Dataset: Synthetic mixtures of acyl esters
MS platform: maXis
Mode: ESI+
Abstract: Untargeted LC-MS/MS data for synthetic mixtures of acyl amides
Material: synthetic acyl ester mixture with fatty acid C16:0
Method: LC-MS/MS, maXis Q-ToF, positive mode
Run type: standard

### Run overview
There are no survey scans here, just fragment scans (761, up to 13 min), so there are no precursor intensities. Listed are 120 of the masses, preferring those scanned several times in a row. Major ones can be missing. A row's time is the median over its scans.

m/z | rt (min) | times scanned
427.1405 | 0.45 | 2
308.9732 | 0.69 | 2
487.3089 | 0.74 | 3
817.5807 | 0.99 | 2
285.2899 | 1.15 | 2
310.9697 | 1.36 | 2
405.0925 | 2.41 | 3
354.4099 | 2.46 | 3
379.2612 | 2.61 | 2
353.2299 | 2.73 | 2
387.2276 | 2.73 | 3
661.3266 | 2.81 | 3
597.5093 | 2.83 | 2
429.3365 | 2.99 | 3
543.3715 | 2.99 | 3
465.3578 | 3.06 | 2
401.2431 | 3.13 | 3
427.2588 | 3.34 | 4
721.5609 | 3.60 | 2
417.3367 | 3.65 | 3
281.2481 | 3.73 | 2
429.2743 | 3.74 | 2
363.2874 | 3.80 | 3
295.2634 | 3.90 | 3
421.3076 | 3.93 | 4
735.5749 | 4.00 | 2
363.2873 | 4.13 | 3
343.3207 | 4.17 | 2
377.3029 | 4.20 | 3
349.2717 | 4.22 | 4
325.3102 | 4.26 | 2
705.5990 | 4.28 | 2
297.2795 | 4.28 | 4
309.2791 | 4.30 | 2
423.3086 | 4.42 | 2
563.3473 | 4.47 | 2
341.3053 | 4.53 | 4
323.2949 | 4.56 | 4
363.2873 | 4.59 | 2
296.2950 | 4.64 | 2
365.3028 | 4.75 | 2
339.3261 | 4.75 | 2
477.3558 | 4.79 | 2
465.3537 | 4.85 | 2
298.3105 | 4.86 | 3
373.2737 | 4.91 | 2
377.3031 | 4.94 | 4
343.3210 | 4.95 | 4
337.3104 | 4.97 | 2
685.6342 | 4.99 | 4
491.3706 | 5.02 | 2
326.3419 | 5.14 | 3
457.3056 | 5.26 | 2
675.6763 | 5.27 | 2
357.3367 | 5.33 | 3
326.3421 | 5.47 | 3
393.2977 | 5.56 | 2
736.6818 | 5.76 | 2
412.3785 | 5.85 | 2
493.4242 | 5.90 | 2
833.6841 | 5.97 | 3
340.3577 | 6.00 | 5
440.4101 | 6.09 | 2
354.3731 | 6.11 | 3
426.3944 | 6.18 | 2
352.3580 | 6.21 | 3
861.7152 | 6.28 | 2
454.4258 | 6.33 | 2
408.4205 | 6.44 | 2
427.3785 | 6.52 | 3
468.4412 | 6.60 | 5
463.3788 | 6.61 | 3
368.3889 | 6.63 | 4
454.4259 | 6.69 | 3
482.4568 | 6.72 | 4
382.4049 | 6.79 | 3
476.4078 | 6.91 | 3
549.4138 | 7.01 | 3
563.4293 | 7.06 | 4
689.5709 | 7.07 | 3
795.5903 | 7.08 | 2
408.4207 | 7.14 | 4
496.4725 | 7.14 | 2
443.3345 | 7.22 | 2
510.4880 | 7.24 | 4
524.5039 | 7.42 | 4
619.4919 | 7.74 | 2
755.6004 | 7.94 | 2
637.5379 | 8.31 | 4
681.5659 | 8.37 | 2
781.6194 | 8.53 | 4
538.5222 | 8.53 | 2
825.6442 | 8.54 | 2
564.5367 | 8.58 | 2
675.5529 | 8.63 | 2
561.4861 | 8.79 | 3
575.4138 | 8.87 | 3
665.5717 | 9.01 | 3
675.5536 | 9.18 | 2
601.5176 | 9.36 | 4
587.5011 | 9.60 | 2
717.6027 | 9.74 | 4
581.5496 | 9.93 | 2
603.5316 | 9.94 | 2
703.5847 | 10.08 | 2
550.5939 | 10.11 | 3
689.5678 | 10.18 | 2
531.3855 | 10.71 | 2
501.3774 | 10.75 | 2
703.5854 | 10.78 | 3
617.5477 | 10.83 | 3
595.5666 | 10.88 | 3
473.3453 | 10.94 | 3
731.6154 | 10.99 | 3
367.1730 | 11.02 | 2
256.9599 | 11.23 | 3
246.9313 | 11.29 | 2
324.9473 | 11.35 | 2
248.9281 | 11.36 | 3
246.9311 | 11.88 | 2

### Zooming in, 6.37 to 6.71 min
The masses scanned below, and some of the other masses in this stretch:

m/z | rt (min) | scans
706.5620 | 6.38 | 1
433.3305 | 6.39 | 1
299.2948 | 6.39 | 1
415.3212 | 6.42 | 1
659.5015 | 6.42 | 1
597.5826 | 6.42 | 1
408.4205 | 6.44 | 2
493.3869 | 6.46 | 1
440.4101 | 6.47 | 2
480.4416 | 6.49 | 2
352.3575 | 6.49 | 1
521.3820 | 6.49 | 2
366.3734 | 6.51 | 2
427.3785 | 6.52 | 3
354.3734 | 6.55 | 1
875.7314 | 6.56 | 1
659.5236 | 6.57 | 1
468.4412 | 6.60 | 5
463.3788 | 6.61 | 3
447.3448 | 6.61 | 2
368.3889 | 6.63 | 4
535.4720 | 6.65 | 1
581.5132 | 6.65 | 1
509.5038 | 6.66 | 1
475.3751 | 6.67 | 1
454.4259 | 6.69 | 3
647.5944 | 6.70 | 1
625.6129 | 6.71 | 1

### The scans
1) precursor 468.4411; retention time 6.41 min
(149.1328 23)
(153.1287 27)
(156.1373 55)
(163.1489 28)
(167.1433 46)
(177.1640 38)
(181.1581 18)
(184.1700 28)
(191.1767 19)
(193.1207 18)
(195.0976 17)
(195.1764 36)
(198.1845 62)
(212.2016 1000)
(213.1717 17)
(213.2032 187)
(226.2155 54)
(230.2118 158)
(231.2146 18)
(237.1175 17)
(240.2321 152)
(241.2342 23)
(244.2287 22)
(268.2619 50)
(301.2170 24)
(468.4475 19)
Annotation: C29H58NO3+; most likely C29H57NO3 as [M+H]+. No structure assigned. Likely class: Fatty Acyls.
Annotated peaks: 240.2321 C15H30NO+; 230.2118 C13H28NO2+; 226.2155 C14H28NO+; 212.2016 C13H26NO+; 198.1845 C12H24NO+; 167.1433 C11H19O+; 156.1373 C9H18NO+
Ranked candidates for C29H57NO3 [M+H]+: CCCCCCCCCCCCCCCC(=O)NCCCCCCCCCCCCC(=O)O (in silico) (7%); CCCCCCCCCCCCCCCC(=O)OC(CCCCCCCCCC)CC(N)=O (in silico) (3%); not listed (90%)

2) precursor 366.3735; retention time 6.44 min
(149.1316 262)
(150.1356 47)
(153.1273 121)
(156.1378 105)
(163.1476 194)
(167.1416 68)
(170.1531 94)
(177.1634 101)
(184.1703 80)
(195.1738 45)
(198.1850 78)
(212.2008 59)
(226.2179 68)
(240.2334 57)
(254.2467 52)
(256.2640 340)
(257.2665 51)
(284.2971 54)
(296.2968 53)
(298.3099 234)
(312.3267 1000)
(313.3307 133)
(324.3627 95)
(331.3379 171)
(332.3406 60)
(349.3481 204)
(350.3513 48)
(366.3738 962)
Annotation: The ion is C24H48NO+. Likely class: Fatty Acyls.
Annotated peaks: 366.3738 C24H48NO+ (precursor); 324.3627 C22H46N+; 312.3267 C20H42NO+; 298.3099 C19H40NO+; 256.2640 C16H34NO+; 254.2467 C16H32NO+; 212.2008 C13H26NO+; 198.1850 C12H24NO+; 195.1738 C13H23O+; 184.1703 C11H22NO+; 177.1634 C13H21+; 170.1531 C10H20NO+; 163.1476 C12H19+; 156.1378 C9H18NO+; 153.1273 C10H17O+; 149.1316 C11H17+

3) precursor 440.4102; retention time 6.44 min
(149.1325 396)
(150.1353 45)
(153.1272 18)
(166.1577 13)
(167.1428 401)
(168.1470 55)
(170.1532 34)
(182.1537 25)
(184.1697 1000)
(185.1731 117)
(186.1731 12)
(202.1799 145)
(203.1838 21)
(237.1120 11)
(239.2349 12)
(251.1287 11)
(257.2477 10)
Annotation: C27H54NO3+; most likely C27H53NO3 as [M+H]+. No structure assigned. Likely class: Fatty Acyls.
Annotated peaks: 202.1799 C11H24NO2+; 184.1697 C11H22NO+; 167.1428 C11H19O+; 149.1325 C11H17+
Ranked candidates for C27H53NO3 [M+H]+: CCCCCCCCCCCCCCCC(=O)OC(CCCCCCCC)CC(N)=O (in silico) (12%); not listed (88%)

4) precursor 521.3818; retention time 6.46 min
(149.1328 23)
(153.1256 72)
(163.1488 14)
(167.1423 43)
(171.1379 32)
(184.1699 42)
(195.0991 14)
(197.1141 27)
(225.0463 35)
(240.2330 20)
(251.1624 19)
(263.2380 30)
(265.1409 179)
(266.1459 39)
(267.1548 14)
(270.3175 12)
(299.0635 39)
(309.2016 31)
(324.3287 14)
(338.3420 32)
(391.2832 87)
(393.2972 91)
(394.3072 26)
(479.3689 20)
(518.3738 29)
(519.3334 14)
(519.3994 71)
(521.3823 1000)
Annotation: C29H54NaO6+; most likely C29H54O6 as [M+Na]+. No structure assigned. This scan alone may not settle the call.
Annotated peaks: 521.3823 C29H54NaO6+ (precursor); 479.3689 C27H52NaO5+; 394.3072 C24H42O4+•; 393.2972 C22H42NaO4+; 265.1409 C13H22NaO4+; 251.1624 C13H24NaO3+; 197.1141 C9H18NaO3+; 195.0991 C9H16NaO3+; 171.1379 C10H19O2+; 167.1423 C11H19O+; 163.1488 C12H19+; 153.1256 C8H18NaO+; 149.1328 C11H17+

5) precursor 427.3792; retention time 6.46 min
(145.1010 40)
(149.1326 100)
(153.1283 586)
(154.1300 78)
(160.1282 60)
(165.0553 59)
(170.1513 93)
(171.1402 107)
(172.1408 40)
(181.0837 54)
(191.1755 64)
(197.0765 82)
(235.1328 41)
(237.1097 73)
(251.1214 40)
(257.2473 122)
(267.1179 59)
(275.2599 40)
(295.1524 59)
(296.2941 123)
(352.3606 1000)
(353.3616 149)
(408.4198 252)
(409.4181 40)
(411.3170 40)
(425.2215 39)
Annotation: Best ion formula, uncertain: C26H51O4+. Much of the strong signal is not assigned to this ion.

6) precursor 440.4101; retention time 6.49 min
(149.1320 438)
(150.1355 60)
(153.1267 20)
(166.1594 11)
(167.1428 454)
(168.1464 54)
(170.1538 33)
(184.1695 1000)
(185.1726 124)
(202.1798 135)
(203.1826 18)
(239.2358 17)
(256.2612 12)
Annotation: C27H54NO3+; most likely C27H53NO3 as [M+H]+. No structure assigned. Likely class: Fatty Acyls.
Annotated peaks: 202.1798 C11H24NO2+; 184.1695 C11H22NO+; 167.1428 C11H19O+; 149.1320 C11H17+
Ranked candidates for C27H53NO3 [M+H]+: CCCCCCCCCCCCCCCC(=O)OC(CCCCCCCC)CC(N)=O (in silico) (12%); not listed (88%)

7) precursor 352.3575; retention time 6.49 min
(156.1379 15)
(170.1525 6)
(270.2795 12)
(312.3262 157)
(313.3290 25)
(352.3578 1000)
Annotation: The ion is C23H46NO+.
Annotated peaks: 352.3578 C23H46NO+ (precursor); 312.3262 C20H42NO+; 270.2795 C17H36NO+; 156.1379 C9H18NO+

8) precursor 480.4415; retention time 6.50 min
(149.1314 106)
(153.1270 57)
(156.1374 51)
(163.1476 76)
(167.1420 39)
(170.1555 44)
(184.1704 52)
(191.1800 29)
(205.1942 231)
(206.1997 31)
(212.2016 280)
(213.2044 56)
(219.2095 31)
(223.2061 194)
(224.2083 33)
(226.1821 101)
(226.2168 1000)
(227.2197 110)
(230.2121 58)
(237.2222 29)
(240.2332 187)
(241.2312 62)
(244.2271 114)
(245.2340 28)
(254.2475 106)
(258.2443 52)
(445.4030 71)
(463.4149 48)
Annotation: C30H58NO3+; most likely C30H57NO3 as [M+H]+. No structure assigned.
Annotated peaks: 463.4149 C30H55O3+; 445.4030 C30H53O2+; 254.2475 C16H32NO+; 244.2271 C14H30NO2+; 230.2121 C13H28NO2+; 226.2168 C14H28NO+; 223.2061 C15H27O+; 212.2016 C13H26NO+; 205.1942 C15H25+; 163.1476 C12H19+; 156.1374 C9H18NO+; 153.1270 C10H17O+; 149.1314 C11H17+
Ranked candidates for C30H57NO3 [M+H]+: (1-amino-1-oxotetradecan-3-yl) (Z)-hexadec-9-enoate, CCCCCCC=CCCCCCCCC(=O)OC(CCCCCCCCCCC)CC(N)=O (44%); not listed (56%)

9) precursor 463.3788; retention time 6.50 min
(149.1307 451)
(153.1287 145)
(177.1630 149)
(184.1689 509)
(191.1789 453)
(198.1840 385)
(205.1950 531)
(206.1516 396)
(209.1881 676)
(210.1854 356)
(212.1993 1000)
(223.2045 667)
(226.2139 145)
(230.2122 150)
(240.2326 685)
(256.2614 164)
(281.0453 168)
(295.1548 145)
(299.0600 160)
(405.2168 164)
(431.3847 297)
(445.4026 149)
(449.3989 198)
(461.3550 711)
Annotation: Best ion formula, uncertain: C29H51O4+.

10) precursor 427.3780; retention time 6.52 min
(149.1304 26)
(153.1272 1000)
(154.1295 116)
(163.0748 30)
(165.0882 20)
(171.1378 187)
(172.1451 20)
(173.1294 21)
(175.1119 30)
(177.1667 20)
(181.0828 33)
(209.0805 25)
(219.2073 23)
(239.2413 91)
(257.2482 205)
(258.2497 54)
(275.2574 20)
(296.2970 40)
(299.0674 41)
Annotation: C26H50O4, [M+H]+, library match (level 2). SMILES CCCCCCCCCCCCCCCC(=O)OC(CCCCCCC)CC(=O)O Chain isomers are possible.
Annotated peaks: 275.2574 C16H35O3+; 257.2482 C16H33O2+; 175.1119 C12H15O+; 171.1378 C10H19O2+; 153.1272 C10H17O+

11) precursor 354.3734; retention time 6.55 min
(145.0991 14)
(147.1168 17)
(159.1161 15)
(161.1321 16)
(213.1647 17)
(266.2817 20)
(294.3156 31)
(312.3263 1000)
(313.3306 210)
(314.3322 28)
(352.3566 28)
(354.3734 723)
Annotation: C23H48NO+; most likely C23H47NO as [M+H]+. No structure assigned.
Annotated peaks: 354.3734 C23H48NO+ (precursor); 312.3263 C20H42NO+
Ranked candidates for C23H47NO [M+H]+: N,N-dimethylhenicosanamide, CCCCCCCCCCCCCCCCCCCCC(=O)N(C)C (12%); N-propan-2-ylicosanamide, CCCCCCCCCCCCCCCCCCCC(=O)NC(C)C (4%); not listed (84%)

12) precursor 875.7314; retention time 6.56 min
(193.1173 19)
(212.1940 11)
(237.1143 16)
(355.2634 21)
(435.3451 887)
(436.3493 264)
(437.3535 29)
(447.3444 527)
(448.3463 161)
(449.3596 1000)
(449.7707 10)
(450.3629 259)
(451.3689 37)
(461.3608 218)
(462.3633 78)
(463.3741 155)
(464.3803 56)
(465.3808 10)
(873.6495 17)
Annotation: Appears at about the same time as scan 10, and together they fit one molecule, C26H50O4, as [M+H]+ there and [2M+Na]+ here. [2M+Na]+ of C26H50O4: 2-hydroxy myristic acid-C12:0, CCCCCCCCCCCC(=O)OC(CCCCCCCCCCC)CC(=O)O, or an isomer much like it. Likely class: Fatty Acyls. Another ion of the same compound would help confirm this.
Annotated peaks: 463.3741 C27H52NaO4+; 449.3596 C26H50NaO4+; 447.3444 C26H48NaO4+

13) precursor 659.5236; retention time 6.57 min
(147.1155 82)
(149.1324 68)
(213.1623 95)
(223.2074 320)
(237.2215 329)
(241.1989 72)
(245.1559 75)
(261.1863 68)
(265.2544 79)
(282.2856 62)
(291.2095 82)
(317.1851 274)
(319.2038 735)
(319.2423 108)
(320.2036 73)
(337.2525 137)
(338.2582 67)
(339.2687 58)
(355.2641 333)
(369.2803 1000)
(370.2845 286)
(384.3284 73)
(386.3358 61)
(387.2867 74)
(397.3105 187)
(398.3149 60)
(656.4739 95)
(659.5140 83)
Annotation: Best ion formula, uncertain: C41H71O6+.

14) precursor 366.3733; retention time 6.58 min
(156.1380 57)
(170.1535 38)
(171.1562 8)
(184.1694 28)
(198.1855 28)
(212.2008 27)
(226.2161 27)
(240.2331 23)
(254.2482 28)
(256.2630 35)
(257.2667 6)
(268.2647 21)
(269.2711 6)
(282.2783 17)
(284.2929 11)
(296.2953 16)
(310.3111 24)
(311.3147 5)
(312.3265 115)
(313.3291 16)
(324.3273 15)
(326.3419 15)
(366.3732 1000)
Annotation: C24H48NO+; most likely C24H47NO as [M+H]+. No structure assigned. Likely class: Fatty Acyls.
Annotated peaks: 366.3732 C24H48NO+ (precursor); 326.3419 C21H44NO+; 312.3265 C20H42NO+; 310.3111 C20H40NO+; 296.2953 C19H38NO+; 282.2783 C18H36NO+; 256.2630 C16H34NO+; 254.2482 C16H32NO+; 226.2161 C14H28NO+; 212.2008 C13H26NO+; 198.1855 C12H24NO+; 184.1694 C11H22NO+; 170.1535 C10H20NO+; 156.1380 C9H18NO+
Ranked candidates for C24H47NO [M+H]+: amylamine-C19:1, CCCCCCCCC=CCCCCCCCCC(=O)NCCCCC (20%); not listed (80%)

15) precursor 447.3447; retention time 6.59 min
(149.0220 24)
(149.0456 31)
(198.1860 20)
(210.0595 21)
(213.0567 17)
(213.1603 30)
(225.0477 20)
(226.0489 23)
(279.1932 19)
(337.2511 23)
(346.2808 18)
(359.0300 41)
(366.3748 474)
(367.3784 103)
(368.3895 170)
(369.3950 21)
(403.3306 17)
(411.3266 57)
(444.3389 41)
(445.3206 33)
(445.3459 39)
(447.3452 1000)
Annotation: Likely siloxane background ion. This scan alone may not settle the call.

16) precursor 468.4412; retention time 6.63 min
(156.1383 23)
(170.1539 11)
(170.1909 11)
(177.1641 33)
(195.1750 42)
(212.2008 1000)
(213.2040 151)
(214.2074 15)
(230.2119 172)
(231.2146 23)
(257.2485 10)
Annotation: The ion is C29H58NO3+. Likely class: Fatty Acyls.
Annotated peaks: 230.2119 C13H28NO2+; 212.2008 C13H26NO+; 195.1750 C13H23O+

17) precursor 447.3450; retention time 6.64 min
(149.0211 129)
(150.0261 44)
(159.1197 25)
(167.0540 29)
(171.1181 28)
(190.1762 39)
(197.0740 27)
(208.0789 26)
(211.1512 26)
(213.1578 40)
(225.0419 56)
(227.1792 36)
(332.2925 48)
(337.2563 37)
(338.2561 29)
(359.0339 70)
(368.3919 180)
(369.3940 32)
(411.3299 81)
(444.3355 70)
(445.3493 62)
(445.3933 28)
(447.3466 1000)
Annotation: Likely siloxane background ion. This scan alone may not settle the call.

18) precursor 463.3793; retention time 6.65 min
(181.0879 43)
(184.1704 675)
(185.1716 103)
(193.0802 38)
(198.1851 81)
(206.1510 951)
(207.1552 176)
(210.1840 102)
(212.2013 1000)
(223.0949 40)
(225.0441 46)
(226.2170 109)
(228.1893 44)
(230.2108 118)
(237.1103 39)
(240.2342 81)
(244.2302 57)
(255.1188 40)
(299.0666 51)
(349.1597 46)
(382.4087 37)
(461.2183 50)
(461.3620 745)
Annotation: Best ion formula, uncertain: C29H51O4+. This scan alone may not settle the call.

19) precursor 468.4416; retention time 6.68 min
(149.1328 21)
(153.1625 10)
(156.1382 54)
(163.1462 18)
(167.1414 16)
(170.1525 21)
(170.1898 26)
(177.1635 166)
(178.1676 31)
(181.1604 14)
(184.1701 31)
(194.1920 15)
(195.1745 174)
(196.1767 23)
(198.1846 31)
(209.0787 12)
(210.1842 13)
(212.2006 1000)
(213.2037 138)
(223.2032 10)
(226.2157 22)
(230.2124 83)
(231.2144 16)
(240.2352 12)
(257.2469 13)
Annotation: The ion is C29H58NO3+. Likely class: Fatty Acyls.
Annotated peaks: 212.2006 C13H26NO+; 195.1745 C13H23O+; 177.1635 C13H21+; 156.1382 C9H18NO+

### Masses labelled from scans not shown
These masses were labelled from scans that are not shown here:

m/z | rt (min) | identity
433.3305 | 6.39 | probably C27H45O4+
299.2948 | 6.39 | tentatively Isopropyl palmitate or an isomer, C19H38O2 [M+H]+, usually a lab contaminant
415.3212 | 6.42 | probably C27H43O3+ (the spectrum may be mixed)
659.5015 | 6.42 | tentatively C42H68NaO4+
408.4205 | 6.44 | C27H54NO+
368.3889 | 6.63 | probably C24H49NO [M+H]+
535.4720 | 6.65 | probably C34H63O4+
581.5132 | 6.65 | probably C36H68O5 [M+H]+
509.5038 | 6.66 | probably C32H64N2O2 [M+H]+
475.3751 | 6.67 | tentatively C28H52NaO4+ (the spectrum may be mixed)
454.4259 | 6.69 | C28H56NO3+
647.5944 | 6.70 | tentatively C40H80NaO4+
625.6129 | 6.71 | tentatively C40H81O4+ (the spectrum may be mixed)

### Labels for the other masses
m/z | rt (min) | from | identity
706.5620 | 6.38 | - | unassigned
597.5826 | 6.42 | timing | probably [2M+H]+ of the molecule that gives 299.2948 (tentatively Isopropyl palmitate or an isomer), usually a lab contaminant
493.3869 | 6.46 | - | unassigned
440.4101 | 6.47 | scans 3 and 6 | probably C27H53NO3 [M+H]+
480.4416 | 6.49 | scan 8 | probably C30H57NO3 [M+H]+
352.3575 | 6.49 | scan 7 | C23H46NO+
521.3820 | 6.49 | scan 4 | probably C29H54O6 [M+Na]+
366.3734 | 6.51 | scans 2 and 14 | probably C24H47NO [M+H]+
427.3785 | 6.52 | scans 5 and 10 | putatively CCCCCCCCCCCCCCCC(=O)OC(CCCCCCC)CC(=O)O or an isomer, C26H50O4 [M+H]+
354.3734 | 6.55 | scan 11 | probably C23H47NO [M+H]+
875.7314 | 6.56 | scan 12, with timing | probably [2M+Na]+ of the molecule that gives 427.3785 (putatively CCCCCCCCCCCCCCCC(=O)OC(CCCCCCC)CC(=O)O or an isomer)
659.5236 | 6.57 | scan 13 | tentatively C41H71O6+
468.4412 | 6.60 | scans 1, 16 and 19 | probably C29H57NO3 [M+H]+
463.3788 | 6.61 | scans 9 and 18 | tentatively C29H51O4+
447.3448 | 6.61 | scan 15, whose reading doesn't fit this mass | unassigned

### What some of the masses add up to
- At 6.39 min, 2 masses probably come from one molecule, tentatively Isopropyl palmitate or an isomer (C19H38O2), usually a lab contaminant: 299.2948 [M+H]+ and 597.5826 [2M+H]+.
- At 6.52 min, 2 masses probably come from one molecule, putatively CCCCCCCCCCCCCCCC(=O)OC(CCCCCCC)CC(=O)O or an isomer (C26H50O4): 427.3785 [M+H]+ and 875.7314 [2M+Na]+.